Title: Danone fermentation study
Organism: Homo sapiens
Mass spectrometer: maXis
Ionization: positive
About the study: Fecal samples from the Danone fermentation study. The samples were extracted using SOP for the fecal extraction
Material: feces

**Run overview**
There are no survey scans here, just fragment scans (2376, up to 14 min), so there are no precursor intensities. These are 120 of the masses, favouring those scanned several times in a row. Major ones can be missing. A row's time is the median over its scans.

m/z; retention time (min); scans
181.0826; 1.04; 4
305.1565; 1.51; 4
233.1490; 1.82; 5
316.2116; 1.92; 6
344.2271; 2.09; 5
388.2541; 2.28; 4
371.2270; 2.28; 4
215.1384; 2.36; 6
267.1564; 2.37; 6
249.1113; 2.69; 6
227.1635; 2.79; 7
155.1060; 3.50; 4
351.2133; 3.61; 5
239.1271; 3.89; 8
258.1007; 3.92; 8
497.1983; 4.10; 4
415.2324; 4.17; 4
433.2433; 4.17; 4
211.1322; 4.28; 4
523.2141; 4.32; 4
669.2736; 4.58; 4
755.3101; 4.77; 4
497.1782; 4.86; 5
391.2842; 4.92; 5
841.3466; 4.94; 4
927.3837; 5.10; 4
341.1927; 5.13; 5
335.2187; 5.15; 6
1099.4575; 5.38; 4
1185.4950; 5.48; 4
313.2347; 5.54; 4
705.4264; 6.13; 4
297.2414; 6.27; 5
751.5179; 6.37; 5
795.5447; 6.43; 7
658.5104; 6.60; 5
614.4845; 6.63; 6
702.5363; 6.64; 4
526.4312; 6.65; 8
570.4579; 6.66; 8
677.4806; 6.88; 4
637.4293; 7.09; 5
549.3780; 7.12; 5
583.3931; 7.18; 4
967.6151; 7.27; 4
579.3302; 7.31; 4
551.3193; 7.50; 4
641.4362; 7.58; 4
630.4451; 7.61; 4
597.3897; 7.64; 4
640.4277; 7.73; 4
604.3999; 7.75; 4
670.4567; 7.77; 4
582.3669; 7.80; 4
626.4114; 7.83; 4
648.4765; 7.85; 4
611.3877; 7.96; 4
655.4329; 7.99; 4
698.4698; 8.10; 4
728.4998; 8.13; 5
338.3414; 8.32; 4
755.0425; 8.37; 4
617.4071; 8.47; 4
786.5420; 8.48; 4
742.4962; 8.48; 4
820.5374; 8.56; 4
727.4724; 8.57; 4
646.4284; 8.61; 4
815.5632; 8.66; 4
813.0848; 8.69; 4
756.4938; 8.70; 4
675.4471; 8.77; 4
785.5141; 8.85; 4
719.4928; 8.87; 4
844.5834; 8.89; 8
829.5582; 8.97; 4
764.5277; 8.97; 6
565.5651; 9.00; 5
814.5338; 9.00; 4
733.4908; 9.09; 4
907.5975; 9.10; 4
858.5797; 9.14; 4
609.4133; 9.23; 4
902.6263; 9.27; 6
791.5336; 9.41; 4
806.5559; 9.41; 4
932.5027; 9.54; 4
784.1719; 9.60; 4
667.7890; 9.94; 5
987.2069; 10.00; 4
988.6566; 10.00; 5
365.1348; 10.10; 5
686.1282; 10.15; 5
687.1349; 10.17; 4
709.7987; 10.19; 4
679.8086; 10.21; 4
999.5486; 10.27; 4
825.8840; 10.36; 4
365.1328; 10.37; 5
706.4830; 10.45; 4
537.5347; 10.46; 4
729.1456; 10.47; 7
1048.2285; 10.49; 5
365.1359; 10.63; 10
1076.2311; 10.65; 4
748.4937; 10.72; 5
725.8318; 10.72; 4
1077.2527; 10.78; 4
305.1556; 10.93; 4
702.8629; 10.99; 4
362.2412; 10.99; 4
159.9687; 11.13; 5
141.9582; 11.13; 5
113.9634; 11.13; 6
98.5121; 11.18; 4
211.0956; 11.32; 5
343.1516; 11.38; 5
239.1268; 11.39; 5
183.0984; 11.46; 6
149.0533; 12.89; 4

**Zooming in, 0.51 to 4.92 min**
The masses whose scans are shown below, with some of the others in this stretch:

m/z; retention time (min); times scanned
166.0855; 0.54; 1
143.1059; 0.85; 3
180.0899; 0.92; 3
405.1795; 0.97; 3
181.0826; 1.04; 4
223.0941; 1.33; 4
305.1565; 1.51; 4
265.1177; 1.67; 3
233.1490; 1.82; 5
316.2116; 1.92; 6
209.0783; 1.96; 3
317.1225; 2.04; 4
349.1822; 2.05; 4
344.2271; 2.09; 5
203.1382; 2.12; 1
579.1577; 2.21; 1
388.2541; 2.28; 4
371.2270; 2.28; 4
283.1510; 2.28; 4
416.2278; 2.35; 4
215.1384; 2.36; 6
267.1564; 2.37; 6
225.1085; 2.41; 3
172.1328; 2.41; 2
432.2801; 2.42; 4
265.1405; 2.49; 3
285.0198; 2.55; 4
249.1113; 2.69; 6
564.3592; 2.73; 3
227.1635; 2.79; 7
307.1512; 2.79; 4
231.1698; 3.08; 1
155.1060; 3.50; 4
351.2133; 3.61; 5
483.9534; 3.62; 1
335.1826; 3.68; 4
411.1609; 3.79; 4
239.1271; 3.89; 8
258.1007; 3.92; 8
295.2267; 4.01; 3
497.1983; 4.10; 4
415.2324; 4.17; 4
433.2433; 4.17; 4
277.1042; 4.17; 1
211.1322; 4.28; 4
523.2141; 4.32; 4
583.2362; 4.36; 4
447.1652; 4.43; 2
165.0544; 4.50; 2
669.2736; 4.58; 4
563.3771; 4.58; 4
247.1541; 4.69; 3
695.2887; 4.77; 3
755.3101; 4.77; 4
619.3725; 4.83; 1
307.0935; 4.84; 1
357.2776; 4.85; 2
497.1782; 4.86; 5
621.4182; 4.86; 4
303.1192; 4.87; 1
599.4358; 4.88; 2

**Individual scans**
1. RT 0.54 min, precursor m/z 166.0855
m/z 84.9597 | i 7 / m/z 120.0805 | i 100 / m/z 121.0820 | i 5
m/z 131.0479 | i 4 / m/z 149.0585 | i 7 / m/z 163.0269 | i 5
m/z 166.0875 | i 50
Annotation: Composition C9H12NO2+; not identified further.
Chance of each structure: Cinnamic acid, O=C(O)C=Cc1ccccc1 as [M+NH4]+: 25% | Phenylalanine, NC(Cc1ccccc1)C(=O)O as [M+H]+: 12% | not listed: 63%
Assigned peaks: 166.0875 = C9H12NO2+ precursor | 120.0805 = C8H10N+

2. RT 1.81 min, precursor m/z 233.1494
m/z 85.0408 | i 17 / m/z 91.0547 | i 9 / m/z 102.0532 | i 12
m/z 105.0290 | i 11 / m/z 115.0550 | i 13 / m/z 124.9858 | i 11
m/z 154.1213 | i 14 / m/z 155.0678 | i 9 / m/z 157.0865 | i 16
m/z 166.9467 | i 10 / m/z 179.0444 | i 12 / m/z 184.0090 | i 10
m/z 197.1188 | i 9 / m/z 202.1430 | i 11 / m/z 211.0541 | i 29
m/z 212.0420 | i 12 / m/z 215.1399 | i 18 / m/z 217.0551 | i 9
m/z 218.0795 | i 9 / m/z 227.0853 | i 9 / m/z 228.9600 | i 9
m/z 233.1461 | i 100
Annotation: Small ions: 157.0865 C8H13O3+.

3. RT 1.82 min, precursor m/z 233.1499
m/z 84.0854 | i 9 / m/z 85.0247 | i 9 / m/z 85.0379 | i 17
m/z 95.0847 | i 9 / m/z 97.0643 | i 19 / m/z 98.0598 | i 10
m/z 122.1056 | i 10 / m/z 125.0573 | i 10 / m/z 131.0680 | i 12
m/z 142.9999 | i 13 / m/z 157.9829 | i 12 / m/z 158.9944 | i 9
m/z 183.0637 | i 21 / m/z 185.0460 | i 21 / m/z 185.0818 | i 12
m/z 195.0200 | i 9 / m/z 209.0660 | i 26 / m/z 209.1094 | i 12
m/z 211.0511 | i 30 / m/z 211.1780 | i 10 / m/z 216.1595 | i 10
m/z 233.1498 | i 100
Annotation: Tentative composition C10H21N2O4+. The call may need more than this one scan.

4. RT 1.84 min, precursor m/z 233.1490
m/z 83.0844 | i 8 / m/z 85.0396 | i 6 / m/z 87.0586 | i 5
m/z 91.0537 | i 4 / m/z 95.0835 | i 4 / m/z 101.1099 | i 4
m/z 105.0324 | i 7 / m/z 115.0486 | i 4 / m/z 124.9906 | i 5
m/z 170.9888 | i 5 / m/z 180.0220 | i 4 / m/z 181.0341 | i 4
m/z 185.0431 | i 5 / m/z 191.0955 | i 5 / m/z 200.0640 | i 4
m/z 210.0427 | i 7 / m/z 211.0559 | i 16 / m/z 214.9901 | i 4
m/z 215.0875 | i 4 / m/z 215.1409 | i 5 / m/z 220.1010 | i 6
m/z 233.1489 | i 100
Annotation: Tentative composition C10H21N2O4+. The call may need more than this one scan.

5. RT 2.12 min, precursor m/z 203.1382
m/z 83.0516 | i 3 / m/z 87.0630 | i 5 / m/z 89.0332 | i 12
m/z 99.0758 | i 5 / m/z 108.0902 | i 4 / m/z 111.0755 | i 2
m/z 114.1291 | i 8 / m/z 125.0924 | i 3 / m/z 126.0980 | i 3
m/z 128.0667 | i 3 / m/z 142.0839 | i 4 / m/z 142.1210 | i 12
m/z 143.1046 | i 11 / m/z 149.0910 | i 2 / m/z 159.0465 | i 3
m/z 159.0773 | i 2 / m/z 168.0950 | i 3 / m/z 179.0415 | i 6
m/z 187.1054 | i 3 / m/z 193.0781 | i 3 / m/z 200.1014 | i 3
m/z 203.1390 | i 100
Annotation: Tentative composition C9H19N2O3+. A better scan would help confirm this.

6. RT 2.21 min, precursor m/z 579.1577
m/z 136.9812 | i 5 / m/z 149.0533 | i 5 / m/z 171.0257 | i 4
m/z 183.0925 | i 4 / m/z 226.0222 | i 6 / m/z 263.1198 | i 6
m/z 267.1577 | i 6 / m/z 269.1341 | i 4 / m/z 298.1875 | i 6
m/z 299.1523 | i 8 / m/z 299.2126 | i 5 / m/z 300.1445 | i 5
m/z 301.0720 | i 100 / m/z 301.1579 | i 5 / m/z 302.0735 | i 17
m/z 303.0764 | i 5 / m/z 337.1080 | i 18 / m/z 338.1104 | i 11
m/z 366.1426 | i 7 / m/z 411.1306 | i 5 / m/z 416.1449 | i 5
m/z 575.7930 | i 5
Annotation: Tentative formulas, best first: C27H28N2NaO11+, score 0.13.

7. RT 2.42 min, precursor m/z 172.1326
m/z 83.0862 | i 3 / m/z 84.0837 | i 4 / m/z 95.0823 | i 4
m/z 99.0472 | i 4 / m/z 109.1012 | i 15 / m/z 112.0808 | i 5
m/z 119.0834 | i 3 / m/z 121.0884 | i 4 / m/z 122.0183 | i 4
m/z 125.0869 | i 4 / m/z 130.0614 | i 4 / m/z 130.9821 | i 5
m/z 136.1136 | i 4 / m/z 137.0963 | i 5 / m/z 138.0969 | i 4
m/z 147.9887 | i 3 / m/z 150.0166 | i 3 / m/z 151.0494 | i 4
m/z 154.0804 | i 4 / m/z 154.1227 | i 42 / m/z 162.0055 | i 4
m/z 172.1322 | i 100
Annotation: Composition C9H18NO2+; not identified further. May be an in-source fragment.
Assigned peaks: 172.1322 = C9H18NO2+ precursor | 154.1227 = C9H16NO+ | 137.0963 = C9H13O+ | 109.1012 = C8H13+ | 83.0862 = C6H11+

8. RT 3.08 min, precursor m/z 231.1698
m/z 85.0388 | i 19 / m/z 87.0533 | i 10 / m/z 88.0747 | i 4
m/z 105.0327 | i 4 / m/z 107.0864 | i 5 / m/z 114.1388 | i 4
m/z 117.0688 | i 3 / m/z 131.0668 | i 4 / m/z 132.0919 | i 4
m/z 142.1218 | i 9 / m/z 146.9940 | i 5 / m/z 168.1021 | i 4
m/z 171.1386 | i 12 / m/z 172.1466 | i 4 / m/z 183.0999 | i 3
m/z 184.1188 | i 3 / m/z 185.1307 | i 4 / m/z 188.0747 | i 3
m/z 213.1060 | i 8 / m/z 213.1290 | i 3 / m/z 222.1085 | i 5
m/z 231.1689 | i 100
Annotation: Tentative composition C11H23N2O3+. The call may need more than this one scan.

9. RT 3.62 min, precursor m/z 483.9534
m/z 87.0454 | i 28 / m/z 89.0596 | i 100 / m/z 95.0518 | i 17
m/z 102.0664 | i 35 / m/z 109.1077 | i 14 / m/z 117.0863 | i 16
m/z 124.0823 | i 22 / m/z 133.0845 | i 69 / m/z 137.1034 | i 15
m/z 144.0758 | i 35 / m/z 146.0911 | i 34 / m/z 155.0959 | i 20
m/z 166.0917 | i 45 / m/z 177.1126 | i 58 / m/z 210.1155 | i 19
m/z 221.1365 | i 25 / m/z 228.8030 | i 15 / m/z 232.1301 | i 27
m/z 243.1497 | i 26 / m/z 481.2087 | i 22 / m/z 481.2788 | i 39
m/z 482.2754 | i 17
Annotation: Small ions: 144.0758 C5H10N3O2+, 89.0596 C4H9O2+. Often a marker: 89.0596 (polyethylene glycol unit); isomers are possible.

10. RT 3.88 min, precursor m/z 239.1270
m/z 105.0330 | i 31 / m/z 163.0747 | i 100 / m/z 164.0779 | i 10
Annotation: Likely formula C13H18O4 ([M+H]+, ion C13H19O4+). Likely class: Benzene and substituted derivatives.
Assigned peaks: 163.0747 = C10H11O2+ | 105.0330 = C7H5O+

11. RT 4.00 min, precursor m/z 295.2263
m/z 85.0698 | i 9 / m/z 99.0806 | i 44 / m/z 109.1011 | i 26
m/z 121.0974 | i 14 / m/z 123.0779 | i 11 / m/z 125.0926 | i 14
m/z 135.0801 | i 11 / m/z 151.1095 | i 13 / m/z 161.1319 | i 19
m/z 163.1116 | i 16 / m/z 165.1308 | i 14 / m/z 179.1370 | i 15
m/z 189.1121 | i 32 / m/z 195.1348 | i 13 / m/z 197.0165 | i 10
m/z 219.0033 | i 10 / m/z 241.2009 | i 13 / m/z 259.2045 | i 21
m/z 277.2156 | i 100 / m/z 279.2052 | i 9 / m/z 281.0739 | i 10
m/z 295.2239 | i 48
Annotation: Composition C18H31O3+; not identified further.
Assigned peaks: 295.2239 = C18H31O3+ precursor | 277.2156 = C18H29O2+ | 259.2045 = C18H27O+ | 163.1116 = C11H15O+ | 161.1319 = C12H17+ | 135.0801 = C9H11O+ | 109.1011 = C8H13+ | 99.0806 = C6H11O+

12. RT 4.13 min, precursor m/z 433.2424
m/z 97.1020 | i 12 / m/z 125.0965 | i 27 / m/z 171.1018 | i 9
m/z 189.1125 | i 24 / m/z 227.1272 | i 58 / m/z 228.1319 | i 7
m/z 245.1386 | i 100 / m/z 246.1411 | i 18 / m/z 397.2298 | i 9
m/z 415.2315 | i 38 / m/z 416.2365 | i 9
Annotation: Tentative composition C21H37O9+.
Assigned peaks: 415.2315 = C21H35O8+ | 245.1386 = C12H21O5+ | 227.1272 = C12H19O4+ | 189.1125 = C9H17O4+ | 171.1018 = C9H15O3+ | 125.0965 = C8H13O+ | 97.1020 = C7H13+

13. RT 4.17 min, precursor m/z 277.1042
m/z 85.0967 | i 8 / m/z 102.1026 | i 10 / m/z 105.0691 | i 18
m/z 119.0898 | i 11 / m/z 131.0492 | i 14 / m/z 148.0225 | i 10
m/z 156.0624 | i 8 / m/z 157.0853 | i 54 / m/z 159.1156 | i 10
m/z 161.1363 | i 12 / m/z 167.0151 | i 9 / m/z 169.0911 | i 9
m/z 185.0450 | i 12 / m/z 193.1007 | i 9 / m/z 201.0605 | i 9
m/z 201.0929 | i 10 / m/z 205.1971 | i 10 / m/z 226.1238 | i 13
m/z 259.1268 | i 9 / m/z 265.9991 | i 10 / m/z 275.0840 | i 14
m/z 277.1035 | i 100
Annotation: Small ions: 105.0691 C8H9+, 102.1026 C4H12N3+.

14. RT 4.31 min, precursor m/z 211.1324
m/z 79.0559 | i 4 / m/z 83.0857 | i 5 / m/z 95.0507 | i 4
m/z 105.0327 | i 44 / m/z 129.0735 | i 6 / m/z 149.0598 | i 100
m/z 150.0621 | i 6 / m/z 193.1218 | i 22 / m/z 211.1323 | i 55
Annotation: Likely formula C12H18O3 ([M+H]+, ion C12H19O3+).
Assigned peaks: 211.1323 = C12H19O3+ precursor | 193.1218 = C12H17O2+ | 149.0598 = C9H9O2+ | 105.0327 = C7H5O+ | 83.0857 = C6H11+

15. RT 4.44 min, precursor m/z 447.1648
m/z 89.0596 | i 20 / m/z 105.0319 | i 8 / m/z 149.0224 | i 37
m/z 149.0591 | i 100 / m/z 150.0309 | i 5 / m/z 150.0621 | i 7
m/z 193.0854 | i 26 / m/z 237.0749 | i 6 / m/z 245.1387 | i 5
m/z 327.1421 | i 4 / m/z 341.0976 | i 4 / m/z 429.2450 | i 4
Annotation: Likely formula C23H26O9 ([M+H]+, ion C23H27O9+). Likely class: Benzene and substituted derivatives.
Chance of each structure for C23H26O9 [M+H]+: O=C(OCCOCCOC(=O)c1ccccc1C(=O)OCCOCCO)c1ccccc1 (in silico): 22% | not listed: 78%
Assigned peaks: 327.1421 = C16H23O7+ | 245.1387 = C12H21O5+ | 237.0749 = C12H13O5+ | 193.0854 = C11H13O3+ | 149.0591 = C9H9O2+ | 149.0224 = C8H5O3+ | 89.0596 = C4H9O2+

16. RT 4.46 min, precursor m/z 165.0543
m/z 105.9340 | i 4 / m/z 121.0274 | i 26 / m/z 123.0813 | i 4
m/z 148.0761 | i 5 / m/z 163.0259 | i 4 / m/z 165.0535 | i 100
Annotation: Composition C9H9O3+; not identified further.
Assigned peaks: 165.0535 = C9H9O3+ precursor | 121.0274 = C7H5O2+

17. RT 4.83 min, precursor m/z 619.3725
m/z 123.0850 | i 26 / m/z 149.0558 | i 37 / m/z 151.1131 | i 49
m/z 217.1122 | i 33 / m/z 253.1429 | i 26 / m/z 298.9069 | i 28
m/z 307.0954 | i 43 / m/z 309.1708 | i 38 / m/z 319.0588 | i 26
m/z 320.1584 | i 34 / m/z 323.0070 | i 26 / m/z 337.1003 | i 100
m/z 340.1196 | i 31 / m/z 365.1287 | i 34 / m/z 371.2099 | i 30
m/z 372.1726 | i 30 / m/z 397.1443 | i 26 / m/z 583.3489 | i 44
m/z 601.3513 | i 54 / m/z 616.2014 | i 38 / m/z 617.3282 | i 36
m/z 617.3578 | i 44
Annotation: Neutral losses: 2 H2O to 583.3489.

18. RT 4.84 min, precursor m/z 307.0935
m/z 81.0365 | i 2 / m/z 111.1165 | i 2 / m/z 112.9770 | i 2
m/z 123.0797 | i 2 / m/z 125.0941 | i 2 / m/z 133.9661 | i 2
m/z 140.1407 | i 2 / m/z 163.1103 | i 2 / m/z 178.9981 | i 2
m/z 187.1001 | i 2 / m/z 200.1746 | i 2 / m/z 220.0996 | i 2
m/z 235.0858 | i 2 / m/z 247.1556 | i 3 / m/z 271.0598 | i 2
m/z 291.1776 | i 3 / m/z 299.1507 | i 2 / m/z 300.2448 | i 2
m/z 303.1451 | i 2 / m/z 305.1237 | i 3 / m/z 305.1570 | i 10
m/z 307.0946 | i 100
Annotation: Tentative composition C17H16NaO4+. A better scan would help confirm this.

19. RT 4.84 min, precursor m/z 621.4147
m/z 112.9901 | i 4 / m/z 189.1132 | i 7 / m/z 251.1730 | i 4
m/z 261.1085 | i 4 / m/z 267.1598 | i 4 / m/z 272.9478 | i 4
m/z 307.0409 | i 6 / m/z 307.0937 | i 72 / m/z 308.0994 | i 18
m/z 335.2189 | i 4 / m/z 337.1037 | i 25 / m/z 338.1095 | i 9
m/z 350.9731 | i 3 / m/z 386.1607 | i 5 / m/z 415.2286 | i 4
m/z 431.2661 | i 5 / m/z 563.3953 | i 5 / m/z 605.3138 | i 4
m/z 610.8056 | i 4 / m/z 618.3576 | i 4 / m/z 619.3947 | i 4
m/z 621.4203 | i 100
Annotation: Tentative composition C30H62NaO11+. Another ion of the same compound would help confirm this.

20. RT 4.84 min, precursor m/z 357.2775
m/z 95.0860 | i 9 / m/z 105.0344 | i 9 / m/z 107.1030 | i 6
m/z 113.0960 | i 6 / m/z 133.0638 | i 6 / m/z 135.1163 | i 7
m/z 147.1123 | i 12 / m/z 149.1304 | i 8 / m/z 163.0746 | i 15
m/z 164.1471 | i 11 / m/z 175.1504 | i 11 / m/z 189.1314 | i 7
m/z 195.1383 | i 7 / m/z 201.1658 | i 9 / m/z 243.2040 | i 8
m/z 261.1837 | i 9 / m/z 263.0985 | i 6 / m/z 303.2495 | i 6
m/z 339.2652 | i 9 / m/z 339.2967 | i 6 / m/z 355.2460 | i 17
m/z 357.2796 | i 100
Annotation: Composition C24H37O2+; not identified further. A better scan would help confirm this.

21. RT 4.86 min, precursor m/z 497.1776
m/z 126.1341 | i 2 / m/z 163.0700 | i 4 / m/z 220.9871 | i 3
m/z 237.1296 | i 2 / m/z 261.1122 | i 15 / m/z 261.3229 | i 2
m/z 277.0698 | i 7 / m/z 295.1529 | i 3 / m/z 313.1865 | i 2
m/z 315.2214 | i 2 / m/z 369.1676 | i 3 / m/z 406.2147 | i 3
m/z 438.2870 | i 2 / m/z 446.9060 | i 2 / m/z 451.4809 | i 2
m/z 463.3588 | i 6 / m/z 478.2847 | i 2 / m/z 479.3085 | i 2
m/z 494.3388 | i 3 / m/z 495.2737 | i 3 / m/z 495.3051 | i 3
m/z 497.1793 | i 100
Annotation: Tentative composition C25H30NaO9+.

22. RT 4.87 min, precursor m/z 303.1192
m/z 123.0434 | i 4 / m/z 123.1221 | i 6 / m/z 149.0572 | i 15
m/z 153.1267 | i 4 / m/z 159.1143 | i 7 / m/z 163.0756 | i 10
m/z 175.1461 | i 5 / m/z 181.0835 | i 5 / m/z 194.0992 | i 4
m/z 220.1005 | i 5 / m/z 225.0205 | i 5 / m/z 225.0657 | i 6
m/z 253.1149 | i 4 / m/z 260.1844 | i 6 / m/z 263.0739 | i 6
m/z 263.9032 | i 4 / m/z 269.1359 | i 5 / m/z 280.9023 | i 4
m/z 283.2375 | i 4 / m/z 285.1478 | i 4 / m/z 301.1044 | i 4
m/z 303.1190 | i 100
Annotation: Tentative composition C15H20NaO5+.

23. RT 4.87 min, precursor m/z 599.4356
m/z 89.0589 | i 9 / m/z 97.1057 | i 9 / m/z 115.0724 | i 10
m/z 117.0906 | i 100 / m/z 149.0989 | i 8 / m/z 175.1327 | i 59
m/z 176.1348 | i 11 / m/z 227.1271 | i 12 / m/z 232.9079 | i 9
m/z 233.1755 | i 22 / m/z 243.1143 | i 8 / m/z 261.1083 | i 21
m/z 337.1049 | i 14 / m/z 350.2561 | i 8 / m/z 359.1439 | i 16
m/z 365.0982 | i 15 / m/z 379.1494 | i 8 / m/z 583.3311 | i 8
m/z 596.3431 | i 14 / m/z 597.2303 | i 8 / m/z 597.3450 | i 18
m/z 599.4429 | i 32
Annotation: Tentatively PPG (10), CC(O)COC(C)COC(C)COC(C)COC(C)COC(C)COC(C)COC(C)COC(C)COC(C)CO (C30H62O11, [M+H]+). Likely class: Organooxygen compounds.
Chance of each structure for C30H62O11 [M+H]+: PPG (10), CC(O)COC(C)COC(C)COC(C)COC(C)COC(C)COC(C)COC(C)COC(C)COC(C)CO: 52% | CC(O)COC(C)COC(C)COC(C)COC(C)COCC(C)OCC(C)OCC(C)OCC(C)OCC(C)O: 18% | not listed: 30%
Assigned peaks: 233.1755 = C12H25O4+ | 227.1271 = C12H19O4+ | 175.1327 = C9H19O3+ | 117.0906 = C6H13O2+ | 89.0589 = C4H9O2+

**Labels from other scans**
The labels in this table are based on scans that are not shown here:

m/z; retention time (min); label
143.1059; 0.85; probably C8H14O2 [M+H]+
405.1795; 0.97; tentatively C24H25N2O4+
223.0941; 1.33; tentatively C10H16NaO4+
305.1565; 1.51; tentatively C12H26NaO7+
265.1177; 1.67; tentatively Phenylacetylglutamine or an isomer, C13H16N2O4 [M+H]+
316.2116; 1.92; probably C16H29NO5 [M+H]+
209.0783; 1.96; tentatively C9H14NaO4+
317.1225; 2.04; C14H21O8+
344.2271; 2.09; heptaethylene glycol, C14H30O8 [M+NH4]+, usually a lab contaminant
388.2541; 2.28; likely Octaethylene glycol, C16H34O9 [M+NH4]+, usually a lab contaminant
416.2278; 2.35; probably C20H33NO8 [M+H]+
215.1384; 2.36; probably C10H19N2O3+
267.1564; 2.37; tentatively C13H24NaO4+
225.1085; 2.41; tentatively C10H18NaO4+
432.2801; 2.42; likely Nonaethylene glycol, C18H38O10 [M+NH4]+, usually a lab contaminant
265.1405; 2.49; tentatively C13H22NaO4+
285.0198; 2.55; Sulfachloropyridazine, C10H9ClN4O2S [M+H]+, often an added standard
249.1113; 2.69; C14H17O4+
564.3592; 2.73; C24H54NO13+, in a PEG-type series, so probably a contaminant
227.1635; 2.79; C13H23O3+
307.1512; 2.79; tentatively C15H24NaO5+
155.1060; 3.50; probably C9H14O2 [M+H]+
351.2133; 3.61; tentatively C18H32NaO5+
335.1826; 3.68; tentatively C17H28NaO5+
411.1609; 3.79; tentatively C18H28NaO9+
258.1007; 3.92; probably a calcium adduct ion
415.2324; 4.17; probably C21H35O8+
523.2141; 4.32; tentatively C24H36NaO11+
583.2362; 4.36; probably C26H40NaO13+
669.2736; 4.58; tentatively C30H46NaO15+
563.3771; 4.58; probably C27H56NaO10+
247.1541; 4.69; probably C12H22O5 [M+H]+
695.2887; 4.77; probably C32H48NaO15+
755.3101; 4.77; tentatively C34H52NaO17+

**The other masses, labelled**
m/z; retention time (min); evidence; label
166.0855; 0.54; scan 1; C9H12NO2+
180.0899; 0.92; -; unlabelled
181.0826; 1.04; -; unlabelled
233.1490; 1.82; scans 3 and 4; tentatively C10H21N2O4+
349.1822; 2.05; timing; probably [M+Na]+ of the molecule that gives 344.2271 (heptaethylene glycol), usually a lab contaminant
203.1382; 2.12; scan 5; tentatively C9H19N2O3+
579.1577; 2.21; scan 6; unlabelled
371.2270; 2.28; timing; probably [M+H]+ of the molecule that gives 388.2541 (likely Octaethylene glycol), usually a lab contaminant
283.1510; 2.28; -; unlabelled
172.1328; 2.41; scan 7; C9H18NO2+
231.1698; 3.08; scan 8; tentatively C11H23N2O3+
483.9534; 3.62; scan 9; unlabelled
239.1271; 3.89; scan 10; probably C13H18O4 [M+H]+
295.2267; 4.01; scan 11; C18H31O3+
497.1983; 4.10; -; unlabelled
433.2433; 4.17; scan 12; tentatively C21H37O9+
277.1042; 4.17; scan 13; unlabelled
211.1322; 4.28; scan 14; probably C12H18O3 [M+H]+
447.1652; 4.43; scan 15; probably C23H26O9 [M+H]+
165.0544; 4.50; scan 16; C9H9O3+
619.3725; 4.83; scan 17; unlabelled
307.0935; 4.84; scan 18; tentatively C17H16NaO4+
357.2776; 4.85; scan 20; probably C24H37O2+
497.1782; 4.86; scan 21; tentatively C25H30NaO9+
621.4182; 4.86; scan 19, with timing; probably [M+Na]+ of the molecule that gives 599.4358 (tentatively PPG (10)), usually a lab contaminant
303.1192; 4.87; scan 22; tentatively C15H20NaO5+
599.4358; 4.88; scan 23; tentatively PPG (10), C30H62O11 [M+H]+, usually a lab contaminant

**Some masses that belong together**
- At 2.09 min, 2 masses probably come from one molecule, heptaethylene glycol (C14H30O8), usually a lab contaminant: 344.2271 [M+NH4]+ and 349.1822 [M+Na]+.
- At 2.28 min, 2 masses probably come from one molecule, likely Octaethylene glycol (C16H34O9), usually a lab contaminant: 388.2541 [M+NH4]+ and 371.2270 [M+H]+.
- At 4.88 min, 2 masses probably come from one molecule, tentatively PPG (10) (C30H62O11), usually a lab contaminant: 599.4358 [M+H]+ and 621.4182 [M+Na]+.